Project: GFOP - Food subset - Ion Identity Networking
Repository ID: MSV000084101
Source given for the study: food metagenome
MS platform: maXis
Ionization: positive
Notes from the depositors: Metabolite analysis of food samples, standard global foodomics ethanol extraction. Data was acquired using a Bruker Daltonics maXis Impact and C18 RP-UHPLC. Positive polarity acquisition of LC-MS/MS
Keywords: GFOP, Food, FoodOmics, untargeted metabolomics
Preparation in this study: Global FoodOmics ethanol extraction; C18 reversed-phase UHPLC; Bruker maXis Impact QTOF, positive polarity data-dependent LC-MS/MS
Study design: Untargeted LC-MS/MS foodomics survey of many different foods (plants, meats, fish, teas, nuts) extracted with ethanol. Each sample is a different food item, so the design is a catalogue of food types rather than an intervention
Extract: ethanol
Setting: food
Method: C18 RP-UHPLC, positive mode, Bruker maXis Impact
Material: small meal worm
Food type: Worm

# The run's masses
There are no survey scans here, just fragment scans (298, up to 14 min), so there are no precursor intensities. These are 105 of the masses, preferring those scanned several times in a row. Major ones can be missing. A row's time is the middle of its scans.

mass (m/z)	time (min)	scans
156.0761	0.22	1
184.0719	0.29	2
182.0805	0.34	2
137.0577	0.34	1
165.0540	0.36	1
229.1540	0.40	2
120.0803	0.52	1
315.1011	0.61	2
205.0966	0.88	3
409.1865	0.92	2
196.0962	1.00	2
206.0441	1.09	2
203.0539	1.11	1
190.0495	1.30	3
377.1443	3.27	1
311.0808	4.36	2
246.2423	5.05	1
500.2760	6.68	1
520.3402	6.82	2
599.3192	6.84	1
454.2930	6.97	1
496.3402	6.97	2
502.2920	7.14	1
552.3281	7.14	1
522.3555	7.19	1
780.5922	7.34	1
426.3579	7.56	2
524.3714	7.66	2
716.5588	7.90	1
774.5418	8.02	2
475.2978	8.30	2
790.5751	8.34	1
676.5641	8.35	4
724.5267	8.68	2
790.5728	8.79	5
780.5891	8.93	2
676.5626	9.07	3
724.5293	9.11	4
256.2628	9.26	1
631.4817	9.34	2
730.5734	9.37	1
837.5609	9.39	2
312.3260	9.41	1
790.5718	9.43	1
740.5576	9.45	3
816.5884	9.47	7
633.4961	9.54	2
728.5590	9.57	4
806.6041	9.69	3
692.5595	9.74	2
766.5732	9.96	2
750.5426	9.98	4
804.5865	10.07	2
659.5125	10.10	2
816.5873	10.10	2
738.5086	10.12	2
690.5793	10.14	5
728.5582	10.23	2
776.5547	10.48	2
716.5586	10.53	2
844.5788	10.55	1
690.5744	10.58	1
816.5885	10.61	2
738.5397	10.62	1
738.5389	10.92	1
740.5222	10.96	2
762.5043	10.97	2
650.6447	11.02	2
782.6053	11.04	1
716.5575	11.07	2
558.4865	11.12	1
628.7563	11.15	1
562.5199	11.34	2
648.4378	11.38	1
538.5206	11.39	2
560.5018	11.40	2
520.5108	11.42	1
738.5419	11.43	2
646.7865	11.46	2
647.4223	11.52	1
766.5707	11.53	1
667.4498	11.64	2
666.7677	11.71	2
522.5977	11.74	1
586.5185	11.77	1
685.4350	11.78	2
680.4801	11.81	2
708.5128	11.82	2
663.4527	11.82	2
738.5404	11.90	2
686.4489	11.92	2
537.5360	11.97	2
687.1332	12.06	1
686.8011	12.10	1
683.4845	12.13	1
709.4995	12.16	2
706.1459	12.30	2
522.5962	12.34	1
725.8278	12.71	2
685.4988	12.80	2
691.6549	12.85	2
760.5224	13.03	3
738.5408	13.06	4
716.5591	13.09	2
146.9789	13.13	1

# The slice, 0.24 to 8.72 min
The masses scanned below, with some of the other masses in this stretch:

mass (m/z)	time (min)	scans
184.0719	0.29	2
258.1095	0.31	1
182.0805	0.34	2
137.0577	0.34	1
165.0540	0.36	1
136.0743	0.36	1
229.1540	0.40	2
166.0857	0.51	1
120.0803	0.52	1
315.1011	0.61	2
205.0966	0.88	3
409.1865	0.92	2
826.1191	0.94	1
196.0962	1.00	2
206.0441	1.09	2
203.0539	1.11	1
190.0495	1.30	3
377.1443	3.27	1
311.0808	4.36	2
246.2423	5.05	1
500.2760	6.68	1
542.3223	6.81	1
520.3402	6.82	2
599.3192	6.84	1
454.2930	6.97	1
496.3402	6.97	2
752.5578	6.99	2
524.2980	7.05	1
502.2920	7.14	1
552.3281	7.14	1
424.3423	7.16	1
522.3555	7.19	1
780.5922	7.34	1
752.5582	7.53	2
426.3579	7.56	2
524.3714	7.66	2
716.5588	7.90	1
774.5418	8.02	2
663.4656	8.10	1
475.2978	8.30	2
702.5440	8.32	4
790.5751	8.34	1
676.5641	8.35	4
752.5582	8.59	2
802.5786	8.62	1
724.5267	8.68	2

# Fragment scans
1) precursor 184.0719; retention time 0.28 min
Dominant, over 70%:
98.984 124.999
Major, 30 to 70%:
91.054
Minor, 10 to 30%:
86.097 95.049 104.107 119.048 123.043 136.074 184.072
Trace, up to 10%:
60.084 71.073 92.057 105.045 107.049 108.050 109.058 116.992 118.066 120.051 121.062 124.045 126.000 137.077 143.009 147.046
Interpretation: [M]+ of C5H15NO4P, probably Phosphocholine, C[N+](C)(C)CCOP(=O)([O-])O. This scan alone may not settle the call. Confidence 0.83.
Ranked candidates for C5H14NO4P [M]+:
  Phosphocholine, C[N+](C)(C)CCOP(=O)([O-])O, p=83%
  other, p=17%
Peak assignments:
  m/z 86.097 C5H12N+ (loss of H3PO4)
  m/z 98.984 H4O4P+ (loss of C5H11N)
  m/z 104.107 C5H14NO+ choline
  m/z 124.999 C2H6O4P+ (loss of C3H9N)

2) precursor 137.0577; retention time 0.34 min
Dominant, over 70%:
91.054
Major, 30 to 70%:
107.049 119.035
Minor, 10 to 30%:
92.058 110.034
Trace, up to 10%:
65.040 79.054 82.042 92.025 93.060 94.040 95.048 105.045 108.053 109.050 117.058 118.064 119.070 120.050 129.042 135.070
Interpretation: Small ions: 110.034 C4H4N3O+.

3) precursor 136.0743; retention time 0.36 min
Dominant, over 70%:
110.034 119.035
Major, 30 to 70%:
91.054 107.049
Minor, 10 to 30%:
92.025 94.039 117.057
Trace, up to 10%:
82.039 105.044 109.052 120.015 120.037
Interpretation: The ion is C8H10NO+. May be an in-source fragment. Some main peaks are unassigned, so the spectrum may be mixed.

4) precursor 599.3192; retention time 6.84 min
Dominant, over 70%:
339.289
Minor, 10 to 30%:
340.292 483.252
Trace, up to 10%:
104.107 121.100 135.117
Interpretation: Likely formula C27H51O12P ([M+H]+, ion C27H52O12P+). Confidence 0.95. Likely class: Glycerophospholipids.
Peak assignments:
  m/z 121.100 C9H13+
  m/z 135.117 C10H15+
  m/z 339.289 C21H39O3+
  m/z 483.252 C25H40O7P+

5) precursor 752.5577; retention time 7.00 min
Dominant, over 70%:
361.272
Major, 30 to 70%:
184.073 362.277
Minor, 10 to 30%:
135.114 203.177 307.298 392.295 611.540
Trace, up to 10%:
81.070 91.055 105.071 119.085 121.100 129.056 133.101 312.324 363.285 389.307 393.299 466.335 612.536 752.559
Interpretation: The ion is C43H79NO7P+. Confidence 1.00. Likely class: Glycerophospholipids.
Peak assignments:
  m/z 81.070 C6H9+
  m/z 119.085 C9H11+
  m/z 121.100 C9H13+
  m/z 133.101 C10H13+
  m/z 307.298 C21H39O+
  m/z 312.324 C20H42NO+
  m/z 361.272 C23H37O3+
  m/z 392.295 C27H38NO+
  m/z 611.540 C41H71O3+
  m/z 612.536 C40H70NO3+
  m/z 752.559 precursor

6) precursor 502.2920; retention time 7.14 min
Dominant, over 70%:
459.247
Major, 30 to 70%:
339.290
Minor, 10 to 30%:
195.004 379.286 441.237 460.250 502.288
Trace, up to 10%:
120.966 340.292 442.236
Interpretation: Lipid LPE 18:1 (C23H46NO7P, [M+Na]+), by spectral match. Double-bond position and branching are not determined. (lysophosphatidylethanolamine).
Peak assignments:
  m/z 339.290 C21H39O3+
  m/z 441.237 C21H39NaO6P+ (loss of C2H7NO)
  m/z 459.247 C21H41NaO7P+ (loss of C2H5N)
  m/z 502.288 precursor

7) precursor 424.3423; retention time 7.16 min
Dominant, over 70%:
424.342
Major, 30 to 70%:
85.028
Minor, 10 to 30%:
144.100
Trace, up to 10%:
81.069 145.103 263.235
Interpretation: The ion is C25H46NO4+. Confidence 0.99. Likely class: Fatty Acyls.
Peak assignments:
  m/z 81.069 C6H9+
  m/z 85.028 C4H5O2+
  m/z 144.100 C7H14NO2+
  m/z 263.235 C18H31O+
  m/z 424.342 precursor

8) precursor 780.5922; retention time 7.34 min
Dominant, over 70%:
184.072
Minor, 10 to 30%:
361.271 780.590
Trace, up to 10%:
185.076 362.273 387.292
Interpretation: Precursor ion composition C45H83NO7P+; no structure assigned.
Peak assignments:
  m/z 361.271 C23H37O3+
  m/z 780.590 precursor

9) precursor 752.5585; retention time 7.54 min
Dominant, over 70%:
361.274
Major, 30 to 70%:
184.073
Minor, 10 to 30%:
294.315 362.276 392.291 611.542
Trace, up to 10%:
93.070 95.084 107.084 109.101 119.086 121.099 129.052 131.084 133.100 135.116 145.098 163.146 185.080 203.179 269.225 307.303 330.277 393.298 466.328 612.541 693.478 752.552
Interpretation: The ion is C43H79NO7P+. Confidence 1.00. Likely class: Glycerophospholipids.
Peak assignments:
  m/z 107.084 C8H11+
  m/z 109.101 C8H13+
  m/z 135.116 C10H15+
  m/z 203.179 C15H23+
  m/z 269.225 C20H29+
  m/z 294.315 C20H40N+
  m/z 330.277 C22H36NO+
  m/z 361.274 C23H37O3+
  m/z 393.298 C24H41O4+
  m/z 611.542 C41H71O3+
  m/z 612.541 C37H75NO3P+
  m/z 693.478 C40H70O7P+ (loss of C3H9N)
  m/z 752.552 precursor

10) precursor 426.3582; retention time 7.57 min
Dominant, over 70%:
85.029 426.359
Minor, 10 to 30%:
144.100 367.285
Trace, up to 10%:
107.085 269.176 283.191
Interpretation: [M+H]+ of CAR 18:1, C25H47NO4; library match, given at the level the spectrum supports. Compound class: acylcarnitine.
Peak assignments:
  m/z 85.029 C4H5O2+
  m/z 144.100 C7H14NO2+
  m/z 269.176 C15H25O4+
  m/z 283.191 C16H27O4+
  m/z 367.285 C22H39O4+ (loss of C3H9N)
  m/z 426.359 precursor

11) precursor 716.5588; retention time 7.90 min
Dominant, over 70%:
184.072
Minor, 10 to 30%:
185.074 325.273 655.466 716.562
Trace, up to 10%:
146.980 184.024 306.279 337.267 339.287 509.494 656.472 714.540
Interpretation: The ion is C40H79NO7P+. Confidence 0.90. Likely class: Glycerophospholipids.
Peak assignments:
  m/z 306.279 C20H36NO+
  m/z 325.273 C20H37O3+
  m/z 509.494 C33H65O3+
  m/z 716.562 precursor

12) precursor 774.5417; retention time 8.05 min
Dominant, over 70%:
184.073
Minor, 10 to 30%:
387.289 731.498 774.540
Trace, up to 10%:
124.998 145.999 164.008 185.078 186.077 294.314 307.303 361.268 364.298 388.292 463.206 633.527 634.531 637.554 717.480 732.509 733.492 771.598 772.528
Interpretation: Best ion formula, uncertain: C43H78NNaO7P+. Confidence 0.84. Likely class: Glycerophospholipids. Another ion of the same compound would help confirm this.
Peak assignments:
  m/z 164.008 C2H8NNaO4P+
  m/z 361.268 C21H38NaO3+
  m/z 387.289 C25H39O3+
  m/z 731.498 C41H73NaO7P+ (loss of C2H5N)
  m/z 774.540 precursor

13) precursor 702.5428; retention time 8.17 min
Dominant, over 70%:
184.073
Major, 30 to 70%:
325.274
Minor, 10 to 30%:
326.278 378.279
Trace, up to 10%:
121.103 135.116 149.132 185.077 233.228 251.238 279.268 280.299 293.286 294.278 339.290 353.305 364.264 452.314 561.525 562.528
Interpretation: The ion is C39H77NO7P+. Confidence 0.99. Likely class: Glycerophospholipids.
Peak assignments:
  m/z 251.238 C17H31O+
  m/z 325.274 C20H37O3+
  m/z 378.279 C26H36NO+
  m/z 561.525 C37H69O3+

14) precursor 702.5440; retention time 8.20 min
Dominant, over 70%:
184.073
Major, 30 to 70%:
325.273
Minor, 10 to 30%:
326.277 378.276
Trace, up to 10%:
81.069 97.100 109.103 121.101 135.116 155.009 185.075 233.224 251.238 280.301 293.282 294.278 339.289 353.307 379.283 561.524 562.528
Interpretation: The ion is C39H77NO7P+. Confidence 0.99. Likely class: Glycerophospholipids.
Peak assignments:
  m/z 135.116 C10H15+
  m/z 233.224 C17H29+
  m/z 251.238 C17H31O+
  m/z 280.301 C19H38N+
  m/z 293.282 C20H37O+
  m/z 294.278 C19H36NO+
  m/z 325.273 C20H37O3+
  m/z 339.289 C21H39O3+
  m/z 561.524 C37H69O3+

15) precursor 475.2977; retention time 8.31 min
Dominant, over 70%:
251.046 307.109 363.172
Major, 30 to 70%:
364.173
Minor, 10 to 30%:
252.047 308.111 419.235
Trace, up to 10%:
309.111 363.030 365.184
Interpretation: Likely formula C28H43O4P ([M+H]+, ion C28H44O4P+). Confidence 0.90. Likely class: Organic phosphoric acids and derivatives.
Peak assignments:
  m/z 251.046 C12H12O4P+
  m/z 307.109 C16H20O4P+
  m/z 363.172 C20H28O4P+
  m/z 419.235 C24H36O4P+ (loss of C4H8)

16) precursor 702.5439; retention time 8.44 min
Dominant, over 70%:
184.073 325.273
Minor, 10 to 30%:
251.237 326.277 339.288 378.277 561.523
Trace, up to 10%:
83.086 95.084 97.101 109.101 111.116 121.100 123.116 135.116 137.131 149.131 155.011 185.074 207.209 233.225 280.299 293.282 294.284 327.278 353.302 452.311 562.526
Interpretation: The ion is C39H77NO7P+. Confidence 0.99. Likely class: Glycerophospholipids.
Peak assignments:
  m/z 97.101 C7H13+
  m/z 135.116 C10H15+
  m/z 233.225 C17H29+
  m/z 251.237 C17H31O+
  m/z 280.299 C19H38N+
  m/z 293.282 C20H37O+
  m/z 325.273 C20H37O3+
  m/z 339.288 C21H39O3+
  m/z 353.302 C22H41O3+
  m/z 561.523 C37H69O3+

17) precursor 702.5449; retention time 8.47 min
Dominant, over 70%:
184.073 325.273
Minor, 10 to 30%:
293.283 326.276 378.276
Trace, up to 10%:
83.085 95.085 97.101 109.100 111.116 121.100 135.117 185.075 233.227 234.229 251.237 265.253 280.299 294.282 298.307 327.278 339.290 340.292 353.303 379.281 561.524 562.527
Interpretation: The ion is C39H77NO7P+. Confidence 0.99. Likely class: Glycerophospholipids.
Peak assignments:
  m/z 135.117 C10H15+
  m/z 233.227 C17H29+
  m/z 251.237 C17H31O+
  m/z 280.299 C19H38N+
  m/z 293.283 C20H37O+
  m/z 325.273 C20H37O3+
  m/z 339.290 C21H39O3+
  m/z 353.303 C22H41O3+
  m/z 561.524 C37H69O3+

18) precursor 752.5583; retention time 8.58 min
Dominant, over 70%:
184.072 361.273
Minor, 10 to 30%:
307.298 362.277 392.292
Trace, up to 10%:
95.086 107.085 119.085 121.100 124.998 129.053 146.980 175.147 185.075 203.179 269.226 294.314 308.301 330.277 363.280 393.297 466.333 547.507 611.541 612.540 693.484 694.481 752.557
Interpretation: The ion is C43H79NO7P+. Confidence 0.99. Likely class: Glycerophospholipids.
Peak assignments:
  m/z 203.179 C15H23+
  m/z 269.226 C20H29+
  m/z 294.314 C20H40N+
  m/z 307.298 C21H39O+
  m/z 361.273 C23H37O3+
  m/z 611.541 C41H71O3+
  m/z 693.484 C40H70O7P+ (loss of C3H9N)
  m/z 752.557 precursor

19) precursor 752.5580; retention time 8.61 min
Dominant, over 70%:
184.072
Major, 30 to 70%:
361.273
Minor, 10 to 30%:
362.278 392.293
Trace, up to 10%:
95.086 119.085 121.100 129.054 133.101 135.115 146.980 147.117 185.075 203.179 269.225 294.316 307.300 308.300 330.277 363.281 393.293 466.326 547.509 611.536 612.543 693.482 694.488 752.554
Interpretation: The ion is C43H79NO7P+. Confidence 0.99. Likely class: Glycerophospholipids.
Peak assignments:
  m/z 203.179 C15H23+
  m/z 294.316 C20H40N+
  m/z 307.300 C21H39O+
  m/z 361.273 C23H37O3+
  m/z 611.536 C41H71O3+
  m/z 693.482 C40H70O7P+ (loss of C3H9N)
  m/z 752.554 precursor

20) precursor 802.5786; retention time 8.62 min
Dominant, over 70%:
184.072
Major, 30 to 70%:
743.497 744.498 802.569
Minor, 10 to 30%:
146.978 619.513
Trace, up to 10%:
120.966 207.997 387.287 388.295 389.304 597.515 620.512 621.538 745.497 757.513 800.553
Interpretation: Best ion formula, uncertain: C45H82NNaO7P+. Confidence 0.51.
Peak assignments:
  m/z 207.997 C3H8NNaO6P+
  m/z 743.497 C42H73NaO7P+ (loss of C3H9N)
  m/z 744.498 C42H74NaO7P+•
  m/z 757.513 C43H75NaO7P+ (loss of C2H7N)
  m/z 802.569 precursor

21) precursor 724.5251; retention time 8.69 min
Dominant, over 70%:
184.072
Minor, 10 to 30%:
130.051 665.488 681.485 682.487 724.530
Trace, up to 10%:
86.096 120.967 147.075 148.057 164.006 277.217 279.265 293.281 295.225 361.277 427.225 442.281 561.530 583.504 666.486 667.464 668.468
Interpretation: The ion is C39H76NNaO7P+. Confidence 0.94. Likely class: Glycerophospholipids. Another ion of the same compound would help confirm this.
Peak assignments:
  m/z 120.967 C2H2O4P+
  m/z 277.217 C18H29O2+
  m/z 667.464 C36H69NaO7P+ (loss of C3H7N)
  m/z 681.485 C37H71NaO7P+ (loss of C2H5N)
  m/z 724.530 precursor

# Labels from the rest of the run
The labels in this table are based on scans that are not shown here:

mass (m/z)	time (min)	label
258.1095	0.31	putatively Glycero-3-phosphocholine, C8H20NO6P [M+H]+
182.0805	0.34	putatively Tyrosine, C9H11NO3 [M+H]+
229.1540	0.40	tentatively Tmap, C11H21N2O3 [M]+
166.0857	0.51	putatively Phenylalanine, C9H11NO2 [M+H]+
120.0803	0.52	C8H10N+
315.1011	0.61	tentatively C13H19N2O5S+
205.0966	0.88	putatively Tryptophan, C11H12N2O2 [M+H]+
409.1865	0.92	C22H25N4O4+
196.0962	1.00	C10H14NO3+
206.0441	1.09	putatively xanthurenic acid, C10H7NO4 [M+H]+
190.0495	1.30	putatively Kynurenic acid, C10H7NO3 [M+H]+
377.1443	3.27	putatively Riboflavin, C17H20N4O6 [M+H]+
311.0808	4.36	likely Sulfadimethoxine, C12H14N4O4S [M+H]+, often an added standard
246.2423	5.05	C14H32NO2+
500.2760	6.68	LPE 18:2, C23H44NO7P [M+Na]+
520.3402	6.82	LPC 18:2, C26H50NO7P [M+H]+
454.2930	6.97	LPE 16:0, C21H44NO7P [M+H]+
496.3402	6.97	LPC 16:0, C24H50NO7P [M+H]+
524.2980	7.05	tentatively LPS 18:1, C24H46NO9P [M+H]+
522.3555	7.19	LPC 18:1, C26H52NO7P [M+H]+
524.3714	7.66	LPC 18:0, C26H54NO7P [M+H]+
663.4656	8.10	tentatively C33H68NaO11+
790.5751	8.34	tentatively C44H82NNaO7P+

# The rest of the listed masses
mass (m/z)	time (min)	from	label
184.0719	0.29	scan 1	likely Phosphocholine, C5H15NO4P [M]+
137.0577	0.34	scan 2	unknown
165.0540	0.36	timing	probably [M+H-NH3]+ of the molecule that gives 182.0805 (putatively Tyrosine)
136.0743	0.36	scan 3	probably C8H10NO+ (the spectrum may be mixed)
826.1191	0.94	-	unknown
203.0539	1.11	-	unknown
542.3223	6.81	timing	probably [M+Na]+ of the molecule that gives 520.3402 (LPC 18:2)
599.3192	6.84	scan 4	probably C27H51O12P [M+H]+
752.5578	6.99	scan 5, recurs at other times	C43H79NO7P+ (perhaps background, or a peak's tail)
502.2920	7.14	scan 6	putatively LPE 18:1, C23H46NO7P [M+Na]+
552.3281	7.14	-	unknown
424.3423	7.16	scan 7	C25H46NO4+
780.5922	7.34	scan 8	C45H83NO7P+
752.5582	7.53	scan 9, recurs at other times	C43H79NO7P+ (perhaps background, or a peak's tail)
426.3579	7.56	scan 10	putatively CAR 18:1, C25H47NO4 [M+H]+
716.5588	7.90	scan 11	C40H79NO7P+
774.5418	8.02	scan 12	tentatively C43H78NNaO7P+
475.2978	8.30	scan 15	probably C28H43O4P [M+H]+
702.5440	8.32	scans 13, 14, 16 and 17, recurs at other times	C39H77NO7P+ (perhaps background, or a peak's tail)
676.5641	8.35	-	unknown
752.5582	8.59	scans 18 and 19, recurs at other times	C43H79NO7P+ (perhaps background, or a peak's tail)
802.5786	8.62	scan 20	tentatively C45H82NNaO7P+
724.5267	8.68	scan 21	probably C39H76NNaO7P+

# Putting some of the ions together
- At 0.34 min, 2 masses probably come from one molecule, putatively Tyrosine (C9H11NO3): 182.0805 [M+H]+ and 165.0540 [M+H-NH3]+.
- At 6.82 min, 2 masses probably come from one molecule, LPC 18:2 (C26H50NO7P): 520.3402 [M+H]+ and 542.3223 [M+Na]+.